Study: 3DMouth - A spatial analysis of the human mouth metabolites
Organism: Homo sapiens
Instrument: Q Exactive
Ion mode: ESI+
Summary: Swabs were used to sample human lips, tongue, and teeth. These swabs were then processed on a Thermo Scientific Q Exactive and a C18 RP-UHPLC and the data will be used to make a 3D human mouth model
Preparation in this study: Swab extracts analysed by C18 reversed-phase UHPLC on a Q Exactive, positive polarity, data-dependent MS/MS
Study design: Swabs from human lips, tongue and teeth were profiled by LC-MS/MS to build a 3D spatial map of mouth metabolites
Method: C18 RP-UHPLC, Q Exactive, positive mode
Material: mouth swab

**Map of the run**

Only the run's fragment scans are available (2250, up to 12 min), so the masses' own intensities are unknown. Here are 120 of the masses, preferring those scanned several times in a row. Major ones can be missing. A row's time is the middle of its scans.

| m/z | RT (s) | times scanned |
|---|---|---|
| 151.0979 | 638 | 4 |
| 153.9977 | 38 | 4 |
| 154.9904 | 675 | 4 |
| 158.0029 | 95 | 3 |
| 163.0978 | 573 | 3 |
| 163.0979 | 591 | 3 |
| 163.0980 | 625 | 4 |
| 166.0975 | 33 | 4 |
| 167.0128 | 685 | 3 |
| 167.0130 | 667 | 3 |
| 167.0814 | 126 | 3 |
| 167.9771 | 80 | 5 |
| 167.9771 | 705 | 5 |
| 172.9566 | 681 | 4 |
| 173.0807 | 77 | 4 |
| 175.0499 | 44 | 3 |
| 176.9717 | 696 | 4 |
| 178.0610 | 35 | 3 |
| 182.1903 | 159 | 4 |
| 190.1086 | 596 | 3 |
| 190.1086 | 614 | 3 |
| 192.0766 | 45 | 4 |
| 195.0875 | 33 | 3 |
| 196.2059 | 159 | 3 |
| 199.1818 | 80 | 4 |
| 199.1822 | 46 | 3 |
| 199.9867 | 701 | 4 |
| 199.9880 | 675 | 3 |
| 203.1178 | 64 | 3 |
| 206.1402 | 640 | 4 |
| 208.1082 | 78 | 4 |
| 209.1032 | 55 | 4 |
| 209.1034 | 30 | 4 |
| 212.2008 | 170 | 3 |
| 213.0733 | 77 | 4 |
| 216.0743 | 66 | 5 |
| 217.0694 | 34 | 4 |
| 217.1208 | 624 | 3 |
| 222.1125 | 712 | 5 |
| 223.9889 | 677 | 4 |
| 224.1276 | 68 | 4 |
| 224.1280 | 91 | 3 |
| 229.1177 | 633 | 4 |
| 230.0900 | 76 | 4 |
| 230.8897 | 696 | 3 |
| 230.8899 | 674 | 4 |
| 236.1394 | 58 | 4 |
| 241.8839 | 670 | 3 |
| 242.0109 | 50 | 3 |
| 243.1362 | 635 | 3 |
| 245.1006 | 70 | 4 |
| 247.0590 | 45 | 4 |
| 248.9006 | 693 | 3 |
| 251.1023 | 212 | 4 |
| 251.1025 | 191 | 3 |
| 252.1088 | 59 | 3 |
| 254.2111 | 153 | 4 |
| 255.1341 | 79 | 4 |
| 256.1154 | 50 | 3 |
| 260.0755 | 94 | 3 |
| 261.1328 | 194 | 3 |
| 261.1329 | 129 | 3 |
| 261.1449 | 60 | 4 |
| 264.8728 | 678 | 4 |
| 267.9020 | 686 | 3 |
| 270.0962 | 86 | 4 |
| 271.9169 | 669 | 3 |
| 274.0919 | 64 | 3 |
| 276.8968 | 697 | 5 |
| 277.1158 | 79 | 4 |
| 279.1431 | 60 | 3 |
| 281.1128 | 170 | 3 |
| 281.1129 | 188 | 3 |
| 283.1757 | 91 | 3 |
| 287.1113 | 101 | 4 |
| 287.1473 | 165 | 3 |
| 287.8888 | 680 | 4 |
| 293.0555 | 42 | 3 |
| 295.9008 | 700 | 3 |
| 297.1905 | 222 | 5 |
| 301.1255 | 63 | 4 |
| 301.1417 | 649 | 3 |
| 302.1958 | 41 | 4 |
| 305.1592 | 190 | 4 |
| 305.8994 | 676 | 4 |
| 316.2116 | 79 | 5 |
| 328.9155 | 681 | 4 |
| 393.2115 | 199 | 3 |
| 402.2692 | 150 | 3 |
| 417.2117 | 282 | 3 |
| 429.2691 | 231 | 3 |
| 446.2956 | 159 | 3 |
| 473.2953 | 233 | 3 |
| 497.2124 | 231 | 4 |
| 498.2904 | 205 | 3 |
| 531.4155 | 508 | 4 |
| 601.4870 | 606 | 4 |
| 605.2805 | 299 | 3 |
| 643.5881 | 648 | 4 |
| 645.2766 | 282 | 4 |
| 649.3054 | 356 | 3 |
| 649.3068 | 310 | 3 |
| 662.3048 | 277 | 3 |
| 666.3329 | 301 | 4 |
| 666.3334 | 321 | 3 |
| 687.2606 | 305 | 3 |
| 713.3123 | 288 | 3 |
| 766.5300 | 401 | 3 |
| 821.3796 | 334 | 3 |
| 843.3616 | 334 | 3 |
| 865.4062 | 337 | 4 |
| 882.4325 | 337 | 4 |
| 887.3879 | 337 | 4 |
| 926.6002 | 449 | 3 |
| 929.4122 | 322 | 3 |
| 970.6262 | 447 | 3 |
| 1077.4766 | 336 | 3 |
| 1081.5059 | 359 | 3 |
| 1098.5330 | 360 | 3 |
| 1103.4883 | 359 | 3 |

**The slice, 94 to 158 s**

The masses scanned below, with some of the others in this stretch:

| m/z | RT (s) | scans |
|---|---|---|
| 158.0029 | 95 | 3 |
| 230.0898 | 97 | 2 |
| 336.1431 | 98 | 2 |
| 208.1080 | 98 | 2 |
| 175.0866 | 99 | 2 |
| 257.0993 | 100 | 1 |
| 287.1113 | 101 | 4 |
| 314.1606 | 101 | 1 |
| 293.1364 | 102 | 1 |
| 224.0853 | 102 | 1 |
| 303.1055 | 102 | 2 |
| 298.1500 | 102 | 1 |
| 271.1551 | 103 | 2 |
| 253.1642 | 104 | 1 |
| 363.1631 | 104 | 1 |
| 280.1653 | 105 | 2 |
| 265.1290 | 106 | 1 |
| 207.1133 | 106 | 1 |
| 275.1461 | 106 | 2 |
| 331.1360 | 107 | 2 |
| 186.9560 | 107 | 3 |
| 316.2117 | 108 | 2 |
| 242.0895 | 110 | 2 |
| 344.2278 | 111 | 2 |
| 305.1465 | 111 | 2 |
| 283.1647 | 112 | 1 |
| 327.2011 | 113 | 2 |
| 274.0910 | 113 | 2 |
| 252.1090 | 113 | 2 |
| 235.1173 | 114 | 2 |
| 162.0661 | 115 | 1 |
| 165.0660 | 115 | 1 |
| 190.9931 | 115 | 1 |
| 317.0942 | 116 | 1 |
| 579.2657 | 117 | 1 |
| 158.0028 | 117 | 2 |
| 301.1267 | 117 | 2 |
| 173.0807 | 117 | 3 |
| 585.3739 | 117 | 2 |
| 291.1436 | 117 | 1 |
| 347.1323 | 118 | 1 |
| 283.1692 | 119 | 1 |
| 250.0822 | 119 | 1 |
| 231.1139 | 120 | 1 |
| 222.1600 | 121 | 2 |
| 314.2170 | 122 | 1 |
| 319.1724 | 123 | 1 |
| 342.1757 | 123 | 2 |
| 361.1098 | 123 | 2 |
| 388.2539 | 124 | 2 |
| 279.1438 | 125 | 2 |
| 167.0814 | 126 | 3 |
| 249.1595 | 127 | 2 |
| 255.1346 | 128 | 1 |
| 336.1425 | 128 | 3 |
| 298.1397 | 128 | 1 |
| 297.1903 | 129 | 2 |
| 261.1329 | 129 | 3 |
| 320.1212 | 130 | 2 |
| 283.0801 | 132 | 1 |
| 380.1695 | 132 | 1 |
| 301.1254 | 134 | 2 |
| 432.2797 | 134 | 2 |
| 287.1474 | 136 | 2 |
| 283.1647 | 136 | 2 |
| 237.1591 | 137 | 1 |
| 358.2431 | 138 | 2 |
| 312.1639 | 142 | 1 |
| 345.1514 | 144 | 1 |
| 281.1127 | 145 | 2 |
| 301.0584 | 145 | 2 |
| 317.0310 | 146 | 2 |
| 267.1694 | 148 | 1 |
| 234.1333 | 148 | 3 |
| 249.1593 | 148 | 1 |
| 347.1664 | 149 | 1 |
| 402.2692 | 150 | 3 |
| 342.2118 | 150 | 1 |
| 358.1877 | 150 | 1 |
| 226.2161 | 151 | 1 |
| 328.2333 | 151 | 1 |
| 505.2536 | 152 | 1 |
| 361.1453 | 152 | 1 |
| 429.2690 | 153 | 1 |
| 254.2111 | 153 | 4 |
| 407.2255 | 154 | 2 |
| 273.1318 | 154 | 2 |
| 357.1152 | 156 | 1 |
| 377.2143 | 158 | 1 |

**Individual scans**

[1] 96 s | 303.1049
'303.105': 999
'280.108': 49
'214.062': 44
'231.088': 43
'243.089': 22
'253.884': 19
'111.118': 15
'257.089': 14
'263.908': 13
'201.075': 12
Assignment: Tentative composition C11H20NaO8+. This scan alone may not settle the call.

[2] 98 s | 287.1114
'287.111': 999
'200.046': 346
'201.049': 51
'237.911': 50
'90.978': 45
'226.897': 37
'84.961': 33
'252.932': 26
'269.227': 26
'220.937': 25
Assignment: Ion C12H16N4NaO3+, likely [M+Na]+ of C12H16N4O3; structure open. This ion alone may not settle the call. Confidence 0.73.
Assigned peaks: 200.046: C10H6N3O2+ | 287.111: C12H16N4NaO3+ precursor

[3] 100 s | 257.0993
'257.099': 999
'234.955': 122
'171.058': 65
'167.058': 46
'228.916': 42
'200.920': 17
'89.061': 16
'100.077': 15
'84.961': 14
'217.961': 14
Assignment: The ion is C10H18NaO6+. This ion alone may not settle the call.

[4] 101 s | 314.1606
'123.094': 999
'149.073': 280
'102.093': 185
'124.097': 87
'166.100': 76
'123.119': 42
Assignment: Tentative composition C16H20N5O2+. This ion alone may not settle the call. Some main peaks are unassigned, so the spectrum may be mixed.

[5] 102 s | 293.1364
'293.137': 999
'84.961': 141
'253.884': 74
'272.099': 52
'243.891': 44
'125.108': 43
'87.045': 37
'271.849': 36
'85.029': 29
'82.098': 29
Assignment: Small ions: 125.108 C7H13N2+, 87.045 C4H7O2+, 85.029 C4H5O2+.

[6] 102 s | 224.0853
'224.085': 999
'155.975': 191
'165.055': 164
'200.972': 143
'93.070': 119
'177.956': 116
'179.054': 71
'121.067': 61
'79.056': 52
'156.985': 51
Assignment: Small ions: 93.070 C7H9+, 79.056 C6H7+.

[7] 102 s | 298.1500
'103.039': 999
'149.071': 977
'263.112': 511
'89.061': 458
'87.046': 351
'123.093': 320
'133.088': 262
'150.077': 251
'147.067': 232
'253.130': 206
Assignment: Tentative composition C11H24NO8+. This ion alone may not settle the call. Confidence 0.72.
Assigned peaks: 87.046: C4H7O2+ | 89.061: C4H9O2+ | 103.039: C4H7O3+ | 147.067: C6H11O4+ | 253.130: C10H21O7+ loss of CH3NO | 263.112: C11H19O7+ loss of H2O + NH3

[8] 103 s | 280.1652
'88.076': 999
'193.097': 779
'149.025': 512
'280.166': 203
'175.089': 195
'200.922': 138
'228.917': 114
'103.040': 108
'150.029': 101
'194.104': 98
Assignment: Ranked ion formulas (unconfirmed): C14H22N3O3+ 0.39. Small ions: 88.076 C4H10NO+.

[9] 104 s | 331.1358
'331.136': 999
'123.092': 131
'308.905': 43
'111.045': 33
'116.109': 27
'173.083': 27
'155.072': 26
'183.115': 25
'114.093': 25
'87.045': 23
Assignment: The ion is C13H24NaO8+. This ion alone may not settle the call.

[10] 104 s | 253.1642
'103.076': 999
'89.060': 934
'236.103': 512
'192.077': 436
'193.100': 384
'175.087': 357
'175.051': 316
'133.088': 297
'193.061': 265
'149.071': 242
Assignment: Ion C11H25O6+, likely [M+H]+ of C11H24O6; structure open. Some main peaks are unassigned, so the spectrum may be mixed.

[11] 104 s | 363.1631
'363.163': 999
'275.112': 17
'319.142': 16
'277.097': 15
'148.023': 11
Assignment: Tentatively O=C(O)CCCCC(=O)OCCOCCOC(=O)CCCCC(=O)O (C16H26O9, [M+H]+). Confidence 0.50. Class: Carboxylic acids and derivatives. This scan alone may not settle the call.
Assigned peaks: 275.112: C12H19O7+ loss of C4H8O2 | 319.142: C14H23O8+ loss of C2H4O | 363.163: C16H27O9+ precursor
Chance of each structure for C16H26O9 [M+H]+: O=C(O)CCCCC(=O)OCCOCCOC(=O)CCCCC(=O)O, p=50% | not listed, p=50%

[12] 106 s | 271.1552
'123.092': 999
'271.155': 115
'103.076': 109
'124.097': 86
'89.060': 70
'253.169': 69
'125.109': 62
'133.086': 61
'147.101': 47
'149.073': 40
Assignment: Ion C15H19N4O+, likely [M+H]+ of C15H18N4O; structure open. Confidence 0.76.
Assigned peaks: 123.092: C7H11N2+ | 125.109: C7H13N2+ | 271.155: C15H19N4O+ precursor
Chance of each structure for C15H18N4O [M+H]+: 1,3-bis(5-amino-2-methylphenyl)urea, Cc1ccc(N)cc1NC(=O)Nc1cc(N)ccc1C, p=34% | 1,3-bis(3-amino-4-methylphenyl)urea, Cc1ccc(NC(=O)Nc2ccc(C)c(N)c2)cc1N, p=12% | 1,3-bis(3-amino-2-methylphenyl)urea, Cc1c(N)cccc1NC(=O)Nc1cccc(N)c1C, p=5% | not listed, p=49%

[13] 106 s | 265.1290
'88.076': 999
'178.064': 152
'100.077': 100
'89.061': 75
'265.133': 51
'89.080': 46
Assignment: Appears at about the same time as scan 2, and together they fit one molecule, C12H16N4O3, as [M+Na]+ there and [M+H]+ here. The ion is then C12H17N4O3+.
Assigned peaks: 88.076: C4H10NO+ | 100.077: C5H10NO+ | 265.133: C12H17N4O3+ precursor
Chance of each structure for C12H16N4O3 [M+H]+: NC(=O)Nc1cccc(NC(=O)N2CCOCC2)c1 (in silico), p=10% | NC(=O)Nc1ccc(NC(=O)N2CCOCC2)cc1 (in silico), p=3% | not listed, p=87%

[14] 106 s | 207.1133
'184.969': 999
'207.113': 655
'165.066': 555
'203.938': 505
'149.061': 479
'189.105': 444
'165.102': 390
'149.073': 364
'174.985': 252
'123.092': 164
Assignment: The ion is C11H15N2O2+. This scan alone may not settle the call.

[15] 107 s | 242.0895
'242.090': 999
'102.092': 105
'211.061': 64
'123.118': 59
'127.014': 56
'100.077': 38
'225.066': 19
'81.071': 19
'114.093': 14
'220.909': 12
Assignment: The ion is C11H13N3NaO2+. This ion alone may not settle the call.

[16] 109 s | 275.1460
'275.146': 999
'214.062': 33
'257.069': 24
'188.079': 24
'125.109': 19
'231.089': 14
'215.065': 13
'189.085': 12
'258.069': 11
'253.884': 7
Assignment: Comes out with scan 10, and together they fit one molecule, C11H24O6, as [M+H]+ there and [M+Na]+ here. That would make the ion C11H24NaO6+.

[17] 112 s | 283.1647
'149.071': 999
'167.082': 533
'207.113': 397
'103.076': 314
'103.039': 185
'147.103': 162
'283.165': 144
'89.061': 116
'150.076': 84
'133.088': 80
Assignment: Tentative composition C14H23N2O4+. Confidence 0.53.
Assigned peaks: 103.039: C4H7O3+ | 103.076: C5H11O2+ | 149.071: C8H9N2O+ | 167.082: C8H11N2O2+ | 207.113: C11H15N2O2+ loss of C3H8O2 | 283.165: C14H23N2O4+ precursor

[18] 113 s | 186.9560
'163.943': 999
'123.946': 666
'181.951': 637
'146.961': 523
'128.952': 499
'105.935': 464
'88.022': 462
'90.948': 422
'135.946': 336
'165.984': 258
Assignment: Likely inorganic or metal-containing ion. Confidence 0.80.

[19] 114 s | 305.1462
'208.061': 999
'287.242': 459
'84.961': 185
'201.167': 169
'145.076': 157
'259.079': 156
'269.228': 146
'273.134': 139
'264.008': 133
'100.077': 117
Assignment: Small ions: 100.077 C5H10NO+.

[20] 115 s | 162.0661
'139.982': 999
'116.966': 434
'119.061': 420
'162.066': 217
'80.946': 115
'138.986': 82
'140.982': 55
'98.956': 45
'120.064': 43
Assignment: Ion C8H8N3O+, likely [M+H]+ of C8H7N3O; structure open. Some main peaks are unassigned, so the spectrum may be mixed.

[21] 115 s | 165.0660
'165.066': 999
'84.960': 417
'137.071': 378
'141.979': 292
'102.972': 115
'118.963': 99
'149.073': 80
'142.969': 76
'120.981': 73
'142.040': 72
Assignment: Tentative composition C8H9N2O2+.

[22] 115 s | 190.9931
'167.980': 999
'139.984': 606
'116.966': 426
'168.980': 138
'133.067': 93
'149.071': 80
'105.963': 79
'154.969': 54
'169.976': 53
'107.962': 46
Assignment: Likely inorganic or metal-containing ion. Confidence 0.80.

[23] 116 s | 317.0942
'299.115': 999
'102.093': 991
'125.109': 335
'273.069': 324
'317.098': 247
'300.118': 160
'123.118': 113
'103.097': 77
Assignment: Small ions: 102.093 C5H12NO+.

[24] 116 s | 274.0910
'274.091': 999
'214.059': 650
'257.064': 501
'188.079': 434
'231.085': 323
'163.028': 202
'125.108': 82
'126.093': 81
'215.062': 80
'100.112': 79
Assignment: Tentative composition C10H13N5NaO3+. Confidence 0.59.
Assigned peaks: 125.108: C7H13N2+ | 126.093: C7H12NO+ | 214.059: C9H9N3NaO2+ loss of CH4N2O | 231.085: C9H12N4NaO2+ loss of HNCO | 257.064: C10H10N4NaO3+ loss of NH3 | 274.091: C10H13N5NaO3+ precursor

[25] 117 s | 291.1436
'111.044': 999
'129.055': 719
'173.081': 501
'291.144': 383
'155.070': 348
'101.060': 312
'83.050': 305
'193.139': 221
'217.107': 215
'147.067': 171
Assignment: The ion is C13H23O7+. Confidence 1.00.
Assigned peaks: 83.050: C5H7O+ | 101.060: C5H9O2+ | 111.044: C6H7O2+ | 129.055: C6H9O3+ | 155.070: C8H11O3+ | 173.081: C8H13O4+ | 217.107: C10H17O5+ loss of C3H6O2 | 291.144: C13H23O7+ precursor
Chance of each structure: O=C(CCCCC(=O)OCC1CO1)OCCOCCO as [M+H]+ (in silico), p=6% | O=C(CCCCC(=O)OCC(O)CO)OCCOCCO as [M+H-H2O]+, p=5% | not listed, p=89%

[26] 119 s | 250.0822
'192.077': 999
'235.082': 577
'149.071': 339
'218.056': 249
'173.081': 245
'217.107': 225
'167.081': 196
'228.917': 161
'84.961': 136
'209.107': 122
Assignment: Tentative composition C11H12N3O4+. Confidence 0.52.
Assigned peaks: 149.071: C8H9N2O+ | 167.081: C8H11N2O2+ loss of C3HNO2 | 192.077: C9H10N3O2+ loss of C2H2O2 | 218.056: C10H8N3O3+ loss of CH4O

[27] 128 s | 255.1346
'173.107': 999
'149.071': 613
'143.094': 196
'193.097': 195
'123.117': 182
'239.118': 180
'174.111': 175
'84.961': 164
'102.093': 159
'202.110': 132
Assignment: Tentative composition C12H19N2O4+. This spectrum alone may not be enough to confirm it. Confidence 0.58.
Assigned peaks: 102.093: C5H12NO+ | 123.117: C9H15+ | 149.071: C8H9N2O+ | 173.107: C11H13N2+ | 193.097: C10H13N2O2+ loss of C2H6O2

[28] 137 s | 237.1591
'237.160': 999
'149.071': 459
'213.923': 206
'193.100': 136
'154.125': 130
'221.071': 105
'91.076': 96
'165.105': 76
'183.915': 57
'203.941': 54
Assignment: Tentative composition C13H21N2O2+.

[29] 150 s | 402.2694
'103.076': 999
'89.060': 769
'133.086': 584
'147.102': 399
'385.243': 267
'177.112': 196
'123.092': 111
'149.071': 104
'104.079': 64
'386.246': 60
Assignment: Likely COCCOCCOCCOCCOCCOCCOCCOCCO (C17H36O9, [M+NH4]+). Confidence 0.77. Class: Organooxygen compounds.
Assigned peaks: 89.060: C4H9O2+ | 103.076: C5H11O2+ (piece *CCOCCOC) | 147.102: C7H15O3+ (piece *CCOCCOCCOC) | 177.112: C8H17O4+ | 385.243: C17H37O9+ loss of NH3
Chance of each structure for C17H36O9 [M+NH4]+: COCCOCCOCCOCCOCCOCCOCCOCCO, p=77% | not listed, p=23%

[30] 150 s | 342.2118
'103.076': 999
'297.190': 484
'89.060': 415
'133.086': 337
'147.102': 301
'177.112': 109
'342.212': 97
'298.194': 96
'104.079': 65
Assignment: Tentatively COCCOCCOCCOCCOCCOCCOC=O or a related isomer (C14H28O8, [M+NH4]+). Confidence 0.51.
Assigned peaks: 89.060: C4H9O2+ | 103.076: C5H11O2+ | 147.102: C7H15O3+ | 177.112: C8H17O4+ | 297.190: C13H29O7+ loss of CH3NO | 342.212: C14H32NO8+ precursor
Chance of each structure for C14H28O8 [M+NH4]+: COCCOCCOCCOCCOCCOCCOC=O, p=33% | not listed, p=67%

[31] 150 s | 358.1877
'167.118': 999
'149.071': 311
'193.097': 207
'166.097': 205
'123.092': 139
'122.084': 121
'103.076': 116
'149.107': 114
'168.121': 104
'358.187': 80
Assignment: Ion C18H24N5O3+, likely [M+H]+ of C18H23N5O3; structure open. Confidence 0.86.
Assigned peaks: 103.076: C5H11O2+ | 123.092: C7H11N2+ | 149.071: C8H9N2O+ | 149.107: C9H13N2+ | 166.097: C8H12N3O+ | 167.118: C9H15N2O+ | 193.097: C10H13N2O2+ | 358.187: C18H24N5O3+ precursor

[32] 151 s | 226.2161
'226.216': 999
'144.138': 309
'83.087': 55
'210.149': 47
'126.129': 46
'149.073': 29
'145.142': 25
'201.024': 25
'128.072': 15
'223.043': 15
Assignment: Ion C14H28NO+, likely [M+H]+ of C14H27NO; structure open. This scan alone may not settle the call. Confidence 0.81.
Assigned peaks: 83.087: C6H11+ | 126.129: C8H16N+ | 144.138: C8H18NO+ loss of C6H10 | 226.216: C14H28NO+ precursor

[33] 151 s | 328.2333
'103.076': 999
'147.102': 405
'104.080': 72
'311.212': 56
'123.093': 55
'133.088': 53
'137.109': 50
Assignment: Tentatively COCCOCCOCCOCCOCCOCCOC (C14H30O7, [M+NH4]+). Confidence 0.70.
Assigned peaks: 103.076: C5H11O2+ | 147.102: C7H15O3+
Chance of each structure for C14H30O7 [M+NH4]+: COCCOCCOCCOCCOCCOCCOC, p=70% | not listed, p=30%

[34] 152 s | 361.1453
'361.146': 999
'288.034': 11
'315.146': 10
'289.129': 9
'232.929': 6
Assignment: Tentative composition C14H26NaO9+. This scan alone may not settle the call.

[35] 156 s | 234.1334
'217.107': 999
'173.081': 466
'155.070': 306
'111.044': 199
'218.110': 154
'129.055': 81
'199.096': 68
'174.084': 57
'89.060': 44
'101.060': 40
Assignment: The ion is C10H20NO5+. Confidence 1.00.
Assigned peaks: 89.060: C4H9O2+ | 101.060: C5H9O2+ | 111.044: C6H7O2+ | 129.055: C6H9O3+ | 155.070: C8H11O3+ | 173.081: C8H13O4+ loss of C2H7NO | 199.096: C10H15O4+ loss of H2O + NH3 | 217.107: C10H17O5+ loss of NH3

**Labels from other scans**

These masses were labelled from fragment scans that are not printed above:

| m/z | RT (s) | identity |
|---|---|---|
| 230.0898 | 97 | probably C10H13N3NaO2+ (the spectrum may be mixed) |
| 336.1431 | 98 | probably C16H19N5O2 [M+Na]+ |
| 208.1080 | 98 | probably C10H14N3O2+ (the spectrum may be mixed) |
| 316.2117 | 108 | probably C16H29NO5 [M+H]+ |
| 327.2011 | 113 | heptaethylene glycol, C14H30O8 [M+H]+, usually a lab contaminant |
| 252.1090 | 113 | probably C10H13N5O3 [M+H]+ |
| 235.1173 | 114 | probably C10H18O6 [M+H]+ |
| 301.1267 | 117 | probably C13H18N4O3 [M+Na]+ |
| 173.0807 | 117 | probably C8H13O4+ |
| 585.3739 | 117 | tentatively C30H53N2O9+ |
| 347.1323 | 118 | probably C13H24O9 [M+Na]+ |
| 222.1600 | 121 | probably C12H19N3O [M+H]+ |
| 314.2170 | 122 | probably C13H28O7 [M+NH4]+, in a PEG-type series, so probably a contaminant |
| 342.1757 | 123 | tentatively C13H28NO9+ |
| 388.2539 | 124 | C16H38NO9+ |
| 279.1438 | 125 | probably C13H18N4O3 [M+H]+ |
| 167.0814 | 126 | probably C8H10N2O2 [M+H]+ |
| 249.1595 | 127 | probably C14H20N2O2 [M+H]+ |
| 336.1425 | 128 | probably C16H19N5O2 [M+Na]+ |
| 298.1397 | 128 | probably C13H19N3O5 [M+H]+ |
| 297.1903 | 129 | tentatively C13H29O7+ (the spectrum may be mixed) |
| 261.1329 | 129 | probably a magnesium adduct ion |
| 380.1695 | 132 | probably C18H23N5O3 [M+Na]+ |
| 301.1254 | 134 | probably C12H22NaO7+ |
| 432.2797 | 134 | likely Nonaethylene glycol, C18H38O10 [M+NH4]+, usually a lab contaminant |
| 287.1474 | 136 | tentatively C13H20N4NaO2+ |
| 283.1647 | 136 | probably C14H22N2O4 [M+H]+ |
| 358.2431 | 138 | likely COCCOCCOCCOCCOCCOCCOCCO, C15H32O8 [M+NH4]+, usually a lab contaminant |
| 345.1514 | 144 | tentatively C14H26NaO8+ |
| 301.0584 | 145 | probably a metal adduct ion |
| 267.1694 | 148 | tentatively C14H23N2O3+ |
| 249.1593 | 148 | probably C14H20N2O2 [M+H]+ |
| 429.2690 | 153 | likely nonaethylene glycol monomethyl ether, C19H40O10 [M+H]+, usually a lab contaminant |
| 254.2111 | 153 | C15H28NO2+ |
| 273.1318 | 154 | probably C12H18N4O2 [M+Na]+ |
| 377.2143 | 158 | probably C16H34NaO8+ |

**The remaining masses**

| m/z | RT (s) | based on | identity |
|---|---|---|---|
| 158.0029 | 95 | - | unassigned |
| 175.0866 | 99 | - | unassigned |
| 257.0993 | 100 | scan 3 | probably C10H18NaO6+ |
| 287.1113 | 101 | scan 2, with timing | probably [M+Na]+ of the molecule that gives 265.1290 (C12H16N4O3) |
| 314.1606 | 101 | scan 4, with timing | probably [M+H]+ of the molecule that gives 336.1431 (C16H19N5O2) |
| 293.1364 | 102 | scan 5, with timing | probably [M+Na]+ of the molecule that gives 271.1551 (C15H18N4O) |
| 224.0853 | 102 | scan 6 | unassigned |
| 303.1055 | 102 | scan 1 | tentatively C11H20NaO8+ |
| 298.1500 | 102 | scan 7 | tentatively C11H24NO8+ |
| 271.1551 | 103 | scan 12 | probably C15H18N4O [M+H]+ |
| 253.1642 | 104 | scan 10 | probably C11H24O6 [M+H]+ (the spectrum may be mixed) |
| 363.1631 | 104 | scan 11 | tentatively O=C(O)CCCCC(=O)OCCOCCOC(=O)CCCCC(=O)O, C16H26O9 [M+H]+, usually a lab contaminant |
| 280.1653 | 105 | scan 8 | unassigned |
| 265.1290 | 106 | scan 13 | probably C12H16N4O3 [M+H]+ |
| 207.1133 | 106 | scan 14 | probably C11H15N2O2+ |
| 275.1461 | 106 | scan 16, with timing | probably [M+Na]+ of the molecule that gives 253.1642 (C11H24O6) |
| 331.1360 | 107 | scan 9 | probably C13H24NaO8+ |
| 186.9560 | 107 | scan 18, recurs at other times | probably an inorganic or metal-containing ion (perhaps background, or a peak's tail) |
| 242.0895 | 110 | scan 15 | probably C11H13N3NaO2+ |
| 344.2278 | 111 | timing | probably [M+NH4]+ of the molecule that gives 327.2011 (heptaethylene glycol), usually a lab contaminant |
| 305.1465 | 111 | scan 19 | unassigned |
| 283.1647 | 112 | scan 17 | tentatively C14H23N2O4+ |
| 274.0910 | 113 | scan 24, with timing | probably [M+Na]+ of the molecule that gives 252.1090 (C10H13N5O3) |
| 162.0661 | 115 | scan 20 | probably C8H7N3O [M+H]+ (the spectrum may be mixed) |
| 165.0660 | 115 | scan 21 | tentatively C8H9N2O2+ |
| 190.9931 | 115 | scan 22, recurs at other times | probably an inorganic or metal-containing ion (perhaps background, or a peak's tail) |
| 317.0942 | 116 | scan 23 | unassigned |
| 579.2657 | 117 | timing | probably [2M+Na]+ of the molecule that gives 301.1267 (C13H18N4O3) |
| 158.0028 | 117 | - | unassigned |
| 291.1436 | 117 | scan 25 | C13H23O7+ |
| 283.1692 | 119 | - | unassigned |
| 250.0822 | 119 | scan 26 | tentatively C11H12N3O4+ |
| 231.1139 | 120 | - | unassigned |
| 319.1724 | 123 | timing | probably [M+Na]+ of the molecule that gives 314.2170 (C13H28O7), in a PEG-type series, so probably a contaminant |
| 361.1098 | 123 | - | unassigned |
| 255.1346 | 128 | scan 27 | tentatively C12H19N2O4+ |
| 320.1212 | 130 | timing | probably [M+Na]+ of the molecule that gives 298.1397 (C13H19N3O5) |
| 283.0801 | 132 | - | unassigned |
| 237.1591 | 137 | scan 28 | tentatively C13H21N2O2+ |
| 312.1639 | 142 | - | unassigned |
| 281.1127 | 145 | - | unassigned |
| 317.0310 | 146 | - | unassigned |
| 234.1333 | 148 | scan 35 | C10H20NO5+, in a PEG-type series, so probably a contaminant |
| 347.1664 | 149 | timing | probably [M+Na]+ of the molecule that gives 342.2118 (tentatively COCCOCCOCCOCCOCCOCCOC=O or an isomer), usually a lab contaminant |
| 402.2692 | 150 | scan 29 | likely COCCOCCOCCOCCOCCOCCOCCOCCO, C17H36O9 [M+NH4]+, usually a lab contaminant |
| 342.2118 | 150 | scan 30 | tentatively COCCOCCOCCOCCOCCOCCOC=O or an isomer, C14H28O8 [M+NH4]+, usually a lab contaminant |
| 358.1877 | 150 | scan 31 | probably C18H23N5O3 [M+H]+ |
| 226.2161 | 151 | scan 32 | probably C14H27NO [M+H]+ |
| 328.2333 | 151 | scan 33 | tentatively COCCOCCOCCOCCOCCOCCOC, C14H30O7 [M+NH4]+, usually a lab contaminant |
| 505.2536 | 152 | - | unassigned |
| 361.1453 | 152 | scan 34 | tentatively C14H26NaO9+ |
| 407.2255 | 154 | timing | probably [M+Na]+ of the molecule that gives 402.2692 (likely COCCOCCOCCOCCOCCOCCOCCOCCO), usually a lab contaminant |
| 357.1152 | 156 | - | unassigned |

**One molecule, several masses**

- At 98 s, 2 masses probably come from one molecule, C16H19N5O2: 336.1431 [M+Na]+ and 314.1606 [M+H]+.
- At 103 s, 2 masses probably come from one molecule, C15H18N4O: 271.1551 [M+H]+ and 293.1364 [M+Na]+.
- At 104 s, 2 masses probably come from one molecule, C11H24O6: 253.1642 [M+H]+ and 275.1461 [M+Na]+.
- At 106 s, 2 masses probably come from one molecule, C12H16N4O3: 265.1290 [M+H]+ and 287.1113 [M+Na]+.
- At 113 s, 2 masses probably come from one molecule, heptaethylene glycol (C14H30O8), usually a lab contaminant: 327.2011 [M+H]+ and 344.2278 [M+NH4]+.
- At 113 s, 2 masses probably come from one molecule, C10H13N5O3: 252.1090 [M+H]+ and 274.0910 [M+Na]+.
- At 117 s, 2 masses probably come from one molecule, C13H18N4O3: 301.1267 [M+Na]+ and 579.2657 [2M+Na]+.
- At 122 s, 2 masses probably come from one molecule, C13H28O7, in a PEG-type series, so probably a contaminant: 314.2170 [M+NH4]+ and 319.1724 [M+Na]+.
- At 128 s, 2 masses probably come from one molecule, C13H19N3O5: 298.1397 [M+H]+ and 320.1212 [M+Na]+.
- At 150 s, 2 masses probably come from one molecule, likely COCCOCCOCCOCCOCCOCCOCCOCCO (C17H36O9), usually a lab contaminant: 402.2692 [M+NH4]+ and 407.2255 [M+Na]+.
- At 150 s, 2 masses probably come from one molecule, tentatively COCCOCCOCCOCCOCCOCCOC=O or an isomer (C14H28O8), usually a lab contaminant: 342.2118 [M+NH4]+ and 347.1664 [M+Na]+.